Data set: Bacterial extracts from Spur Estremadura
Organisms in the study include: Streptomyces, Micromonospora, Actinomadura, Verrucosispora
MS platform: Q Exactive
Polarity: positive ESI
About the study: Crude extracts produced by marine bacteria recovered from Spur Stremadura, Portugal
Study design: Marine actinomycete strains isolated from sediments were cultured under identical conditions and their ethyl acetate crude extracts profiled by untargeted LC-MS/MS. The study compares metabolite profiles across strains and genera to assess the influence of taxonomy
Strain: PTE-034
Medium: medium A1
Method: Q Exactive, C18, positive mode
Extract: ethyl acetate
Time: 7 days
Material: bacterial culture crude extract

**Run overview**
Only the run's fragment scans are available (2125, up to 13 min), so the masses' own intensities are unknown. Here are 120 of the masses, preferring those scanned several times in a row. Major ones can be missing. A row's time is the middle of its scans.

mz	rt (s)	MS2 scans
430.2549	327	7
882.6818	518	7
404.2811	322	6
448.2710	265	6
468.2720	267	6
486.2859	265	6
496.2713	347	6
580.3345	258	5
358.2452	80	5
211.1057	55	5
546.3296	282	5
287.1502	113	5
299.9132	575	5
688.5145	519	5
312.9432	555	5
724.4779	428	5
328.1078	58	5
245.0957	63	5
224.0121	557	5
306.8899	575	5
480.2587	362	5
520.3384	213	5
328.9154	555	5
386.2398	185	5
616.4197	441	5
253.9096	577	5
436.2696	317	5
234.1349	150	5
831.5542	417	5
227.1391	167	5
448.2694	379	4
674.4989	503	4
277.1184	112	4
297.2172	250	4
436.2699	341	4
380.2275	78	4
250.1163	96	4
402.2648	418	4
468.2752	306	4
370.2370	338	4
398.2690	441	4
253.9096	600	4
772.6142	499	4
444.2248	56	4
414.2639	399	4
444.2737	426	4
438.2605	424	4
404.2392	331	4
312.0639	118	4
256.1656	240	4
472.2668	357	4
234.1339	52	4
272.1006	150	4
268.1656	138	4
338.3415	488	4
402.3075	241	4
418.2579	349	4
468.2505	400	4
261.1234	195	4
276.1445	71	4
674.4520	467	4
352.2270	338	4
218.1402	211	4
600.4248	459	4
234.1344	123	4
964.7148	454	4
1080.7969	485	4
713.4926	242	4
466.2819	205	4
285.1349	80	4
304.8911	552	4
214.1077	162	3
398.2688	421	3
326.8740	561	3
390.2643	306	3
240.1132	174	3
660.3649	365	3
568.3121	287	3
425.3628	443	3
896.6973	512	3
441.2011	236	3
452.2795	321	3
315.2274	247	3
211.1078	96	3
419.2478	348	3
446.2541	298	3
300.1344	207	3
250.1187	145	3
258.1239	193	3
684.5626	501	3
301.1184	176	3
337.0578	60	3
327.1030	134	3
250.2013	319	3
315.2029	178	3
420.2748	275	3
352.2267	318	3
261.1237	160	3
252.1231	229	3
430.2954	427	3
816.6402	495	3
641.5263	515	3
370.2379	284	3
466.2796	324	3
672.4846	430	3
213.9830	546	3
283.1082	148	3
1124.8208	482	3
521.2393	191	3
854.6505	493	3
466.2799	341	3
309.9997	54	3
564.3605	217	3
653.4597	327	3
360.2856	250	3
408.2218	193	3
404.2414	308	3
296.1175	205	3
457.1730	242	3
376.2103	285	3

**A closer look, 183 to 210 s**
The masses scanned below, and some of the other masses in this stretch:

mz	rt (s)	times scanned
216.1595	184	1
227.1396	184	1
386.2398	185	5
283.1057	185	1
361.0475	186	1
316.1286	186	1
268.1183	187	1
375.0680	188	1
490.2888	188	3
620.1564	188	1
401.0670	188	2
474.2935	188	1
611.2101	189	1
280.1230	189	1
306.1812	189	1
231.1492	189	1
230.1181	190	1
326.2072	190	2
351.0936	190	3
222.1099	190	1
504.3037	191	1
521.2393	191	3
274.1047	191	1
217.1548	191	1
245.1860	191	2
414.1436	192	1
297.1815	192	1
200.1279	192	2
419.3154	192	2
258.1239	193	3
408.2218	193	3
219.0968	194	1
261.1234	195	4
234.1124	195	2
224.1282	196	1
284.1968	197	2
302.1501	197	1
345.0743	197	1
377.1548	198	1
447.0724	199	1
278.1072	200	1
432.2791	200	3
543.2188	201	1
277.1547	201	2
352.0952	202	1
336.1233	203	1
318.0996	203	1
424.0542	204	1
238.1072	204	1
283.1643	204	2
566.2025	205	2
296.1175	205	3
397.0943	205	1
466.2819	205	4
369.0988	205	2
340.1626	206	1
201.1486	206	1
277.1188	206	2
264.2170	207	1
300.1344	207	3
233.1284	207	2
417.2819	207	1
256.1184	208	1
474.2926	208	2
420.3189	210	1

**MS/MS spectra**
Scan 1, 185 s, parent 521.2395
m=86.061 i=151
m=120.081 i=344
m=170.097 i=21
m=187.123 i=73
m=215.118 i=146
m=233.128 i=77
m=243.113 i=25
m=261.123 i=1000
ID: Composition C28H33N4O6+; not identified further. (p = 1.00). Class: Carboxylic acids and derivatives.
Assigned peaks:
- 261.123 C14H17N2O3+
- 233.128 C13H17N2O2+
- 215.118 C13H15N2O+
- 187.123 C12H15N2+
- 120.081 C8H10N+
- 86.061 C4H8NO+

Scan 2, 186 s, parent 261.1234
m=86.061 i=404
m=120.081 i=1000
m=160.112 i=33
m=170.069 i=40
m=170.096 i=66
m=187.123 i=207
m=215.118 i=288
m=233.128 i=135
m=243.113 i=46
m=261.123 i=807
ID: C14H16N2O3, [M+H]+: cyclo(-L-Phe-D-6-Hyp) or an isomer (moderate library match). O=C1C(Cc2ccccc2)NC(=O)C2(O)CCCN12. Class: Carboxylic acids and derivatives.
Assigned peaks:
- 261.123 C14H17N2O3+ (precursor)
- 215.118 C13H15N2O+ loss of CH2O2
- 187.123 C12H15N2+ loss of C2H2O3
- 170.096 C12H12N+ loss of C2H5NO3
- 160.112 C11H14N+
- 120.081 C8H10N+
- 86.061 C4H8NO+

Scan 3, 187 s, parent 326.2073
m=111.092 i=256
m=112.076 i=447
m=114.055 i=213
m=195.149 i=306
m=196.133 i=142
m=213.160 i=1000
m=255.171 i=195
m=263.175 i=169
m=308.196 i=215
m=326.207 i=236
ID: Composition C16H28N3O4+; not identified further. (p = 0.99).
Assigned peaks:
- 326.207 C16H28N3O4+ (precursor)
- 308.196 C16H26N3O3+ loss of H2O
- 263.175 C15H23N2O2+ loss of CH5NO2
- 255.171 C13H23N2O3+ loss of C3H5NO
- 213.160 C11H21N2O2+
- 196.133 C11H18NO2+
- 195.149 C11H19N2O+
- 114.055 C5H8NO2+
- 112.076 C6H10NO+
- 111.092 C6H11N2+

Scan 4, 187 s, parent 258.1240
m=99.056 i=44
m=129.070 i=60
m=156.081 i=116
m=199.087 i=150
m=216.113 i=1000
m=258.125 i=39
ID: C14H16N3O2+; most likely C14H15N3O2 as [M+H]+. No structure assigned. (p = 0.88).
Assigned peaks:
- 258.125 C14H16N3O2+ (precursor)
- 216.113 C12H14N3O+ loss of C2H2O
- 199.087 C12H11N2O+ loss of C2H5NO
- 156.081 C11H10N+
- 129.070 C10H9+
- 99.056 C4H7N2O+

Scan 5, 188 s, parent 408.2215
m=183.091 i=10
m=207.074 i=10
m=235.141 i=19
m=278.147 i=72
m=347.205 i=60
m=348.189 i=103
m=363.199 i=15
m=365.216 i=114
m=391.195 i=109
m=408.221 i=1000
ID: C17H31N5NaO5+; most likely C17H31N5O5 as [M+Na]+. No structure assigned. (p = 0.98). Class: Carboxylic acids and derivatives.
Assigned peaks:
- 408.221 C17H31N5NaO5+ (precursor)
- 391.195 C17H28N4NaO5+ loss of NH3
- 365.216 C16H30N4NaO4+ loss of HNCO
- 363.199 C16H28N4NaO4+ loss of CH3NO
- 348.189 C16H27N3NaO4+ loss of CH4N2O
- 347.205 C16H28N4NaO3+ loss of CH3NO2
- 207.074 C8H12N2NaO3+
- 183.091 C12H11N2+

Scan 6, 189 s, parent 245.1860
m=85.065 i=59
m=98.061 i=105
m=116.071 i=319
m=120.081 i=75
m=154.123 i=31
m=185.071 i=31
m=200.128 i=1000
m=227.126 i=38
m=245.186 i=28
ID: Tentative composition C12H25N2O3+. (p = 0.69).
Assigned peaks:
- 245.186 C12H25N2O3+ (precursor)
- 200.128 C10H18NO3+ loss of C2H7N
- 120.081 C8H10N+
- 116.071 C5H10NO2+
- 98.061 C5H8NO+
- 85.065 C5H9O+

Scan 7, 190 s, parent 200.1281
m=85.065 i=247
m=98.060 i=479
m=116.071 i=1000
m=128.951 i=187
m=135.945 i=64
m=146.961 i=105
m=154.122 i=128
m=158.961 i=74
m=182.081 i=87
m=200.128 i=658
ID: C10H18NO3+; most likely C10H17NO3 as [M+H]+. No structure assigned. (p = 0.92). Class: Carboxylic acids and derivatives.
Possible structures for C10H17NO3 [M+H]+ (probability):
- 1-(3-methylbutanoyl)pyrrolidine-2-carboxylic acid, CC(C)CC(=O)N1CCCC1C(=O)O (0.15)
- 1-(2-methylbutanoyl)pyrrolidine-2-carboxylic acid, CCC(C)C(=O)N1CCCC1C(=O)O (0.06)
- 1-pentanoylpyrrolidine-2-carboxylic acid, CCCCC(=O)N1CCCC1C(=O)O (in silico) (0.03)
- something else (0.76)
Assigned peaks:
- 200.128 C10H18NO3+ (precursor)
- 154.122 C9H16NO+ loss of CH2O2
- 116.071 C5H10NO2+ loss of C5H8O
- 98.060 C5H8NO+
- 85.065 C5H9O+

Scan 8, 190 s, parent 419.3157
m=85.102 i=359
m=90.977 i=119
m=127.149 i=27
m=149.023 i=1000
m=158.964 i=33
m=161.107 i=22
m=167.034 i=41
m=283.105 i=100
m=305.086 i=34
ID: [M+H]+ of C26H42O4; probably Diisononyl phthalate, CC(C)CCCCCCOC(=O)c1ccccc1C(=O)OCCCCCCC(C)C or a near isomer. (p = 0.84). Class: Benzene and substituted derivatives.
Possible structures for C26H42O4 [M+H]+ (probability):
- Diisononyl phthalate, CC(C)CCCCCCOC(=O)c1ccccc1C(=O)OCCCCCCC(C)C (0.31)
- Bis(3,5,5-trimethylhexyl) phthalate, CC(CCOC(=O)c1ccccc1C(=O)OCCC(C)CC(C)(C)C)CC(C)(C)C (0.04)
- something else (0.65)
Assigned peaks:
- 167.034 C8H7O4+
- 149.023 C8H5O3+
- 85.102 C6H13+

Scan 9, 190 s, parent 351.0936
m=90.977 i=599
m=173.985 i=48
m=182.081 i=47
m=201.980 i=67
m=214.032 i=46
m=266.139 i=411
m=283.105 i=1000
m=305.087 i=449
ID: Neutral losses: CH2O2 to 305.087. Candidate ion formulas, none certain: C16H20N2O3PS+, score 0.08.

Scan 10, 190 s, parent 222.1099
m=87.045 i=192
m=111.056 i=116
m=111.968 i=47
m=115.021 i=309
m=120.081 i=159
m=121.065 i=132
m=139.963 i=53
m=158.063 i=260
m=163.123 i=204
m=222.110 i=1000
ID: Appears at about the same time as scan 7, and together they fit one molecule, C10H17NO3, as [M+H]+ there and [M+Na]+ here. That would make the ion C10H17NNaO3+.

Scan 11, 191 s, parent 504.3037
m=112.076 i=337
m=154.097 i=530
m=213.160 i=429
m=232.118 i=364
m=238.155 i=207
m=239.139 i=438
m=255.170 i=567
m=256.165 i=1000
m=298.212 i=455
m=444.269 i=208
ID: By mass alone: 154.097 C7H12N3O+. Candidate ion formulas, none certain: C22H42N5O8+, score 0.25.

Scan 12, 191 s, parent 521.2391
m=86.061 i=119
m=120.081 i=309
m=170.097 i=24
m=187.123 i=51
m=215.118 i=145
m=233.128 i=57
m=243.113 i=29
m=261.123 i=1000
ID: Elutes with scan 2, and the two masses fit one molecule, C14H16N2O3, as [M+H]+ there and [2M+H]+ here. The ion is then C28H33N4O6+.
Assigned peaks:
- 261.123 C14H17N2O3+
- 233.128 C13H17N2O2+
- 215.118 C13H15N2O+
- 187.123 C12H15N2+
- 120.081 C8H10N+
- 86.061 C4H8NO+

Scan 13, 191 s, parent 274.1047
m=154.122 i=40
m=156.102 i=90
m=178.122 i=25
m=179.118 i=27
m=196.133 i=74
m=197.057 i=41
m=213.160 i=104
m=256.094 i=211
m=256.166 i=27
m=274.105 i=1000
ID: Tentative composition C13H17NNaO4+. (p = 0.63).
Assigned peaks:
- 274.105 C13H17NNaO4+ (precursor)
- 256.094 C13H15NNaO3+ loss of H2O
- 197.057 C11H10NaO2+ loss of C2H7NO2
- 178.122 C11H16NO+ loss of C2HNaO3
- 156.102 C8H14NO2+
- 154.122 C9H16NO+

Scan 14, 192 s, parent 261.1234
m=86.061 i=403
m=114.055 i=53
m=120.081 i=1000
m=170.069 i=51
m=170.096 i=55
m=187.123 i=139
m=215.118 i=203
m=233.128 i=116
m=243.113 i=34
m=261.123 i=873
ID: C14H16N2O3, [M+H]+: cyclo(-L-Phe-D-6-Hyp) or an isomer (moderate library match). O=C1C(Cc2ccccc2)NC(=O)C2(O)CCCN12. Belongs to Organic acids and derivatives > Carboxylic acids and derivatives.
Assigned peaks:
- 261.123 C14H17N2O3+ (precursor)
- 215.118 C13H15N2O+ loss of CH2O2
- 187.123 C12H15N2+ loss of C2H2O3
- 170.096 C12H12N+ loss of C2H5NO3
- 120.081 C8H10N+
- 114.055 C5H8NO2+
- 86.061 C4H8NO+

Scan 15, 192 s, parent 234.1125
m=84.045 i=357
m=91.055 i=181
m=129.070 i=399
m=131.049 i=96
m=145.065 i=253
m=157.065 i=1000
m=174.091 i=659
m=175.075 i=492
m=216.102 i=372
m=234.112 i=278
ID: Composition C13H16NO3+; not identified further. (p = 1.00).
Assigned peaks:
- 234.112 C13H16NO3+ (precursor)
- 216.102 C13H14NO2+ loss of H2O
- 175.075 C11H11O2+ loss of C2H5NO
- 174.091 C11H12NO+ loss of C2H4O2
- 157.065 C11H9O+ loss of C2H7NO2
- 145.065 C10H9O+ loss of C3H7NO2
- 131.049 C9H7O+
- 129.070 C10H9+
- 91.055 C7H7+
- 84.045 C4H6NO+

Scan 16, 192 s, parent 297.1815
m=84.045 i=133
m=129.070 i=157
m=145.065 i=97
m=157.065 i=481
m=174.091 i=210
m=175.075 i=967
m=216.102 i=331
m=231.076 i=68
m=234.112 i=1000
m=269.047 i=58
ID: C15H25N2O4+; most likely C15H21NO4 as [M+NH4]+. No structure assigned. (p = 0.77).
Assigned peaks:
- 234.112 C13H16NO3+
- 216.102 C13H14NO2+
- 157.065 C11H9O+
- 145.065 C10H9O+
- 129.070 C10H9+
- 84.045 C4H6NO+

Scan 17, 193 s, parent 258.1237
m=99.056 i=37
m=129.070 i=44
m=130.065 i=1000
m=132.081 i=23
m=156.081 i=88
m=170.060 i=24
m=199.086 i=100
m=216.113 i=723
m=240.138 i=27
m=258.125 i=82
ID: C14H16N3O2+; most likely C14H15N3O2 as [M+H]+. No structure assigned. (p = 0.88).
Assigned peaks:
- 258.125 C14H16N3O2+ (precursor)
- 216.113 C12H14N3O+ loss of C2H2O
- 199.086 C12H11N2O+ loss of C2H5NO
- 156.081 C11H10N+
- 130.065 C9H8N+
- 129.070 C10H9+

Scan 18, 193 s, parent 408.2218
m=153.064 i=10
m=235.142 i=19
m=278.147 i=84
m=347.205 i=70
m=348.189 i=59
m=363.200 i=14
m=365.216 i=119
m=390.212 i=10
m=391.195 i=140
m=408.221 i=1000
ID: C17H31N5NaO5+; most likely C17H31N5O5 as [M+Na]+. No structure assigned. (p = 0.98). Class: Carboxylic acids and derivatives.
Assigned peaks:
- 408.221 C17H31N5NaO5+ (precursor)
- 391.195 C17H28N4NaO5+ loss of NH3
- 390.212 C17H29N5NaO4+ loss of H2O
- 365.216 C16H30N4NaO4+ loss of HNCO
- 363.200 C16H28N4NaO4+ loss of CH3NO
- 348.189 C16H27N3NaO4+ loss of CH4N2O
- 347.205 C16H28N4NaO3+ loss of CH3NO2
- 153.064 C5H10N2NaO2+

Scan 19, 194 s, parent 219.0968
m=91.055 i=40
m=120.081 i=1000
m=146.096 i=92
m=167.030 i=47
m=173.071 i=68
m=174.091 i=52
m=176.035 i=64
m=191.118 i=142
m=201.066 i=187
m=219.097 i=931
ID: By mass alone: 146.096 C10H12N+, 120.081 C8H10N+. Commonly read as 120.081 (phenylalanine immonium), though other structures fit.

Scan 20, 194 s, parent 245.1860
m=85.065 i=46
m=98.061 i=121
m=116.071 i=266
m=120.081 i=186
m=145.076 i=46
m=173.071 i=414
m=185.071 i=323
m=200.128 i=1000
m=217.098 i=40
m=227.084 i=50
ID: Tentative composition C12H25N2O3+. (p = 0.69).
Assigned peaks:
- 200.128 C10H18NO3+ loss of C2H7N
- 120.081 C8H10N+
- 116.071 C5H10NO2+
- 98.061 C5H8NO+
- 85.065 C5H9O+

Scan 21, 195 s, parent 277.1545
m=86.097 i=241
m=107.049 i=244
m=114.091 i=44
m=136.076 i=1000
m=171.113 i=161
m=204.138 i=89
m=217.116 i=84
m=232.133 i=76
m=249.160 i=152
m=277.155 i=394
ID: C15H20N2O3, [M+H]+: Cyclo(Tyr-Leu) or an isomer (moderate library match). CC(C)CC1NC(=O)C(Cc2ccc(O)cc2)NC1=O. Compound class: Organic acids and derivatives / Carboxylic acids and derivatives.
Assigned peaks:
- 277.155 C15H21N2O3+ (precursor)
- 249.160 C14H21N2O2+ loss of CO
- 232.133 C14H18NO2+ loss of CH3NO
- 204.138 C13H18NO+ loss of C2H3NO2
- 171.113 C8H15N2O2+
- 136.076 C8H10NO+
- 114.091 C6H12NO+
- 107.049 C7H7O+
- 86.097 C5H12N+

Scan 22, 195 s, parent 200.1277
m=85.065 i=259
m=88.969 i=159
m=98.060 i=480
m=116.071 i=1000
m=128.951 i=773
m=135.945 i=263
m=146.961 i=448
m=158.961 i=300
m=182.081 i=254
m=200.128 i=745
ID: C10H18NO3+; most likely C10H17NO3 as [M+H]+. No structure assigned.

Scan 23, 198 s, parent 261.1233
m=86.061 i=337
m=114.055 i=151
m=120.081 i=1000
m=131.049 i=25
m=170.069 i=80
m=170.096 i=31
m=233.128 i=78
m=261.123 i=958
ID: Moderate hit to cyclo(Phe-4-Hyp), O=C1NC(Cc2ccccc2)C(=O)N2CC(O)CC12; C14H16N2O3 as [M+H]+. The formula is firmer than the structure. The isomer cyclo(-L-Phe-D-6-Hyp) (O=C1C(Cc2ccccc2)NC(=O)C2(O)CCCN12) fits about as well. Belongs to Organic acids and derivatives > Carboxylic acids and derivatives.
Assigned peaks:
- 261.123 C14H17N2O3+ (precursor)
- 233.128 C13H17N2O2+ loss of CO
- 131.049 C9H7O+
- 120.081 C8H10N+
- 114.055 C5H8NO2+

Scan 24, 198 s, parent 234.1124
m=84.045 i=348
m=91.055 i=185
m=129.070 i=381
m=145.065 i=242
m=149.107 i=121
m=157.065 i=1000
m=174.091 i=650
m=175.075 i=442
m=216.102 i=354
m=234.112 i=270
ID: Composition C13H16NO3+; not identified further. (p = 1.00).
Assigned peaks:
- 234.112 C13H16NO3+ (precursor)
- 216.102 C13H14NO2+ loss of H2O
- 175.075 C11H11O2+ loss of C2H5NO
- 174.091 C11H12NO+ loss of C2H4O2
- 157.065 C11H9O+ loss of C2H7NO2
- 145.065 C10H9O+ loss of C3H7NO2
- 129.070 C10H9+
- 91.055 C7H7+
- 84.045 C4H6NO+

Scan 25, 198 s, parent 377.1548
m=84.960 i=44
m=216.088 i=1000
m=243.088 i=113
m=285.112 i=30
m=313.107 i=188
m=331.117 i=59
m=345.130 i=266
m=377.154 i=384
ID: Tentative composition C16H21N6O5+. (p = 0.61).
Possible structures for C16H20N6O5 [M+H]+ (probability):
- COC(=O)NC(CCc1c(C)nc2n(C)c3nc[nH]c3c(=O)n12)C(=O)OC (0.49)
- something else (0.51)
Assigned peaks:
- 377.154 C16H21N6O5+ (precursor)
- 345.130 C15H17N6O4+ loss of CH4O
- 243.088 C12H11N4O2+

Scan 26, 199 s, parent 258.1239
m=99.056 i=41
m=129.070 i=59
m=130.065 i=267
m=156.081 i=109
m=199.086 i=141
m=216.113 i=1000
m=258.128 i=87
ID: C14H16N3O2+; most likely C14H15N3O2 as [M+H]+. No structure assigned. (p = 0.89).
Assigned peaks:
- 216.113 C12H14N3O+ loss of C2H2O
- 199.086 C12H11N2O+ loss of C2H5NO
- 156.081 C11H10N+
- 130.065 C9H8N+
- 129.070 C10H9+
- 99.056 C4H7N2O+

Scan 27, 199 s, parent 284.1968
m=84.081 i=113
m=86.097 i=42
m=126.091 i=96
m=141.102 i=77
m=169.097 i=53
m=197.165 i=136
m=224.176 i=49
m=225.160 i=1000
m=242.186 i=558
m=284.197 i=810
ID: C14H26N3O3+; most likely C14H25N3O3 as [M+H]+. No structure assigned. (p = 0.73).
Possible structures for C14H25N3O3 [M+H]+ (probability):
- CC(=O)NCCCCC1NC(=O)C(CC(C)C)NC1=O (in silico) (0.13)
- something else (0.87)
Assigned peaks:
- 284.197 C14H26N3O3+ (precursor)
- 242.186 C12H24N3O2+ loss of C2H2O
- 225.160 C12H21N2O2+ loss of C2H5NO
- 224.176 C12H22N3O+ loss of C2H4O2
- 197.165 C11H21N2O+ loss of C3H5NO2
- 169.097 C8H13N2O2+
- 141.102 C7H13N2O+
- 126.091 C7H12NO+
- 86.097 C5H12N+
- 84.081 C5H10N+

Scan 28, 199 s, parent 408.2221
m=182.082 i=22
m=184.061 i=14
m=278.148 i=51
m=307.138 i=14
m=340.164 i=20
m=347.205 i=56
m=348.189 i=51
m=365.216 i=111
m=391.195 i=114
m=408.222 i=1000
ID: C17H31N5NaO5+; most likely C17H31N5O5 as [M+Na]+. No structure assigned. (p = 0.95). Class: Carboxylic acids and derivatives.
Assigned peaks:
- 408.222 C17H31N5NaO5+ (precursor)
- 391.195 C17H28N4NaO5+ loss of NH3
- 365.216 C16H30N4NaO4+ loss of HNCO
- 348.189 C16H27N3NaO4+ loss of CH4N2O
- 347.205 C16H28N4NaO3+ loss of CH3NO2
- 307.138 C12H20N4NaO4+
- 182.082 C9H12NO3+

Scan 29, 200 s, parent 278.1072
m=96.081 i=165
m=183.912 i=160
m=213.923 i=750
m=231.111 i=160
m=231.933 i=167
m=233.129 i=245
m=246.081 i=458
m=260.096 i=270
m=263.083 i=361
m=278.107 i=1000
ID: Tentative composition C12H16N5OS+. This ion alone may not settle the call. (p = 0.80).
Assigned peaks:
- 278.107 C12H16N5OS+ (precursor)
- 263.083 C11H13N5OS+•
- 260.096 C12H14N5S+ loss of H2O
- 246.081 C11H12N5S+ loss of CH4O
- 233.129 C11H15N5O+•
- 231.111 C11H13N5O+•
- 96.081 C6H10N+

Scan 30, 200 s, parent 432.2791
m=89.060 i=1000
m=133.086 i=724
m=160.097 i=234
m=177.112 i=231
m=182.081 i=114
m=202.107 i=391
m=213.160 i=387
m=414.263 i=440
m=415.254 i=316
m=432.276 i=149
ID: Tentative composition C18H42NO10+. (p = 0.88). Class: Organooxygen compounds. A better scan would help confirm this.
Assigned peaks:
- 432.276 C18H42NO10+ (precursor)
- 415.254 C18H39O10+ loss of NH3
- 202.107 C9H16NO4+
- 182.081 C9H12NO3+
- 177.112 C8H17O4+
- 160.097 C7H14NO3+
- 133.086 C6H13O3+
- 89.060 C4H9O2+

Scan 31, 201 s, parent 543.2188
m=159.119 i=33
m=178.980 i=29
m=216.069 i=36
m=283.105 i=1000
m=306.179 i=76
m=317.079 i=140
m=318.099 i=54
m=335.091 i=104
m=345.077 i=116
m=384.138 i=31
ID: Composition C28H32N4NaO6+; not identified further. (p = 0.91).
Assigned peaks:
- 345.077 C21H13O5+
- 306.179 C14H25N3NaO3+

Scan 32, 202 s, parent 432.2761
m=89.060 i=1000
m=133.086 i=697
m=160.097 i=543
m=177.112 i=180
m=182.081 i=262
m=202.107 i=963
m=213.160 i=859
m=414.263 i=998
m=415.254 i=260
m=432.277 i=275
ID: Tentative composition C25H38NO5+. This ion alone may not settle the call. (p = 0.67).
Assigned peaks:
- 432.277 C25H38NO5+ (precursor)
- 414.263 C25H36NO4+ loss of H2O
- 202.107 C9H16NO4+
- 182.081 C9H12NO3+
- 160.097 C7H14NO3+

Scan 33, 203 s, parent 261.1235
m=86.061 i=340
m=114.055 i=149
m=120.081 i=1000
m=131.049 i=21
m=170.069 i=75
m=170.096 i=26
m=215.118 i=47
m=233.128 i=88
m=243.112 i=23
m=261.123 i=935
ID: [M+H]+ of C14H16N2O3; probably cyclo(-L-Phe-D-6-Hyp), O=C1C(Cc2ccccc2)N=C(O)C2(O)CCCN12 or a near isomer. (p = 0.73). Class: Carboxylic acids and derivatives.
Assigned peaks:
- 261.123 C14H17N2O3+ (precursor)
- 233.128 C13H17N2O2+ loss of CO
- 215.118 C13H15N2O+ loss of CH2O2
- 120.081 C8H10N+
- 114.055 C5H8NO2+
- 86.061 C4H8NO+

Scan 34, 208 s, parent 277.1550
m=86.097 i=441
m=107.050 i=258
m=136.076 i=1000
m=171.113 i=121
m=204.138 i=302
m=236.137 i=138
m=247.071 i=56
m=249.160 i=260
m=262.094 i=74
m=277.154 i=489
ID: Formula C15H20N2O3, ion [M+H]+. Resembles Cyclo(Tyr-Leu) (O=C1NC(Cc2ccc(O)cc2)C(=O)NC1CC(C)C) but not peak for peak; possibly an isomer. (Organic acids and derivatives > Carboxylic acids and derivatives).
Assigned peaks:
- 277.154 C15H21N2O3+ (precursor)
- 249.160 C14H21N2O2+ loss of CO
- 204.138 C13H18NO+ loss of C2H3NO2
- 171.113 C8H15N2O2+
- 136.076 C8H10NO+
- 107.050 C7H7O+
- 86.097 C5H12N+

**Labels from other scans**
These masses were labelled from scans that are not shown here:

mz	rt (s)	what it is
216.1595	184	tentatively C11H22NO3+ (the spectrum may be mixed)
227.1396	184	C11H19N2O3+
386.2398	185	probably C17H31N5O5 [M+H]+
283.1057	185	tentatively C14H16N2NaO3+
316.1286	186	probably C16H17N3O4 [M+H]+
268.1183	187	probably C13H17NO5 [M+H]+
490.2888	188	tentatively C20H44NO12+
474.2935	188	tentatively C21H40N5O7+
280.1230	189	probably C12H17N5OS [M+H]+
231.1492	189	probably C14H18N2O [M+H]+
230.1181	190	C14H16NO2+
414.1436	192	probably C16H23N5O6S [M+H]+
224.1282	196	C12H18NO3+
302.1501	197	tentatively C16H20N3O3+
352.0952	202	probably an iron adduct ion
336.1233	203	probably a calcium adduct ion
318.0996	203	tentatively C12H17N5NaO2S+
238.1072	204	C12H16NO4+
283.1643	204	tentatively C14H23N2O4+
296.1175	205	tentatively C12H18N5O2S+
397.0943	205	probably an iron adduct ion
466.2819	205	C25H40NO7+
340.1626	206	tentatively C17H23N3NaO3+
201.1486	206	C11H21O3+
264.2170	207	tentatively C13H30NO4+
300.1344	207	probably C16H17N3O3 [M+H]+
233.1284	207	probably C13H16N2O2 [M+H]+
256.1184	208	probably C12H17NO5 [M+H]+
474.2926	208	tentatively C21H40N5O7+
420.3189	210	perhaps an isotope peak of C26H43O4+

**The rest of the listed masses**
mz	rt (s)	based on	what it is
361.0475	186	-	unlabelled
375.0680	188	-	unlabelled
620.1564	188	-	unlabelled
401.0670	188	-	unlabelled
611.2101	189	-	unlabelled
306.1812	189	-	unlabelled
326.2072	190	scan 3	C16H28N3O4+
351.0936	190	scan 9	unlabelled
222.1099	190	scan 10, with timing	probably [M+Na]+ of the molecule that gives 200.1279 (C10H17NO3)
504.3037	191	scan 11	unlabelled
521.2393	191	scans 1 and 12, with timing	probably [2M+H]+ of the molecule that gives 261.1234 (likely cyclo(-L-Phe-D-6-Hyp) or an isomer)
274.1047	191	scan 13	tentatively C13H17NNaO4+
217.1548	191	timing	probably [M+NH4]+ of the molecule that gives 200.1279 (C10H17NO3)
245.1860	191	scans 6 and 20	tentatively C12H25N2O3+
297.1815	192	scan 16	probably C15H21NO4 [M+NH4]+
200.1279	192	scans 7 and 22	probably C10H17NO3 [M+H]+
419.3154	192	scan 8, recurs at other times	likely Diisononyl phthalate or an isomer, C26H42O4 [M+H]+, usually a lab contaminant (perhaps background, or a peak's tail)
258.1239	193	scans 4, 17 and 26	probably C14H15N3O2 [M+H]+
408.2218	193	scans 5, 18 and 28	probably C17H31N5O5 [M+Na]+
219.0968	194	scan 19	unlabelled
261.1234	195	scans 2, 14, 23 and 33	likely cyclo(-L-Phe-D-6-Hyp) or an isomer, C14H16N2O3 [M+H]+
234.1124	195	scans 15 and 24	C13H16NO3+
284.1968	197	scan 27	probably C14H25N3O3 [M+H]+
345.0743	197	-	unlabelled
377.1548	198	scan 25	tentatively C16H21N6O5+
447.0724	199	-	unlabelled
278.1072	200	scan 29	tentatively C12H16N5OS+
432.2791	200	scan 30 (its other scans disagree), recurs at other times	tentatively C18H42NO10+ (perhaps background, or a peak's tail)
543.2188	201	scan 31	C28H32N4NaO6+
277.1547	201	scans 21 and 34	tentatively Cyclo(Tyr-Leu) or an isomer, C15H20N2O3 [M+H]+
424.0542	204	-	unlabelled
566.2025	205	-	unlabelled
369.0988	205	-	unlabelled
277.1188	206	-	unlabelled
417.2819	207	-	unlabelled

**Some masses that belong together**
- At 192 s, 3 masses probably come from one molecule, C10H17NO3: 200.1279 [M+H]+, 222.1099 [M+Na]+ and 217.1548 [M+NH4]+.
- At 195 s, 2 masses probably come from one molecule, likely cyclo(-L-Phe-D-6-Hyp) or an isomer (C14H16N2O3): 261.1234 [M+H]+ and 521.2393 [2M+H]+.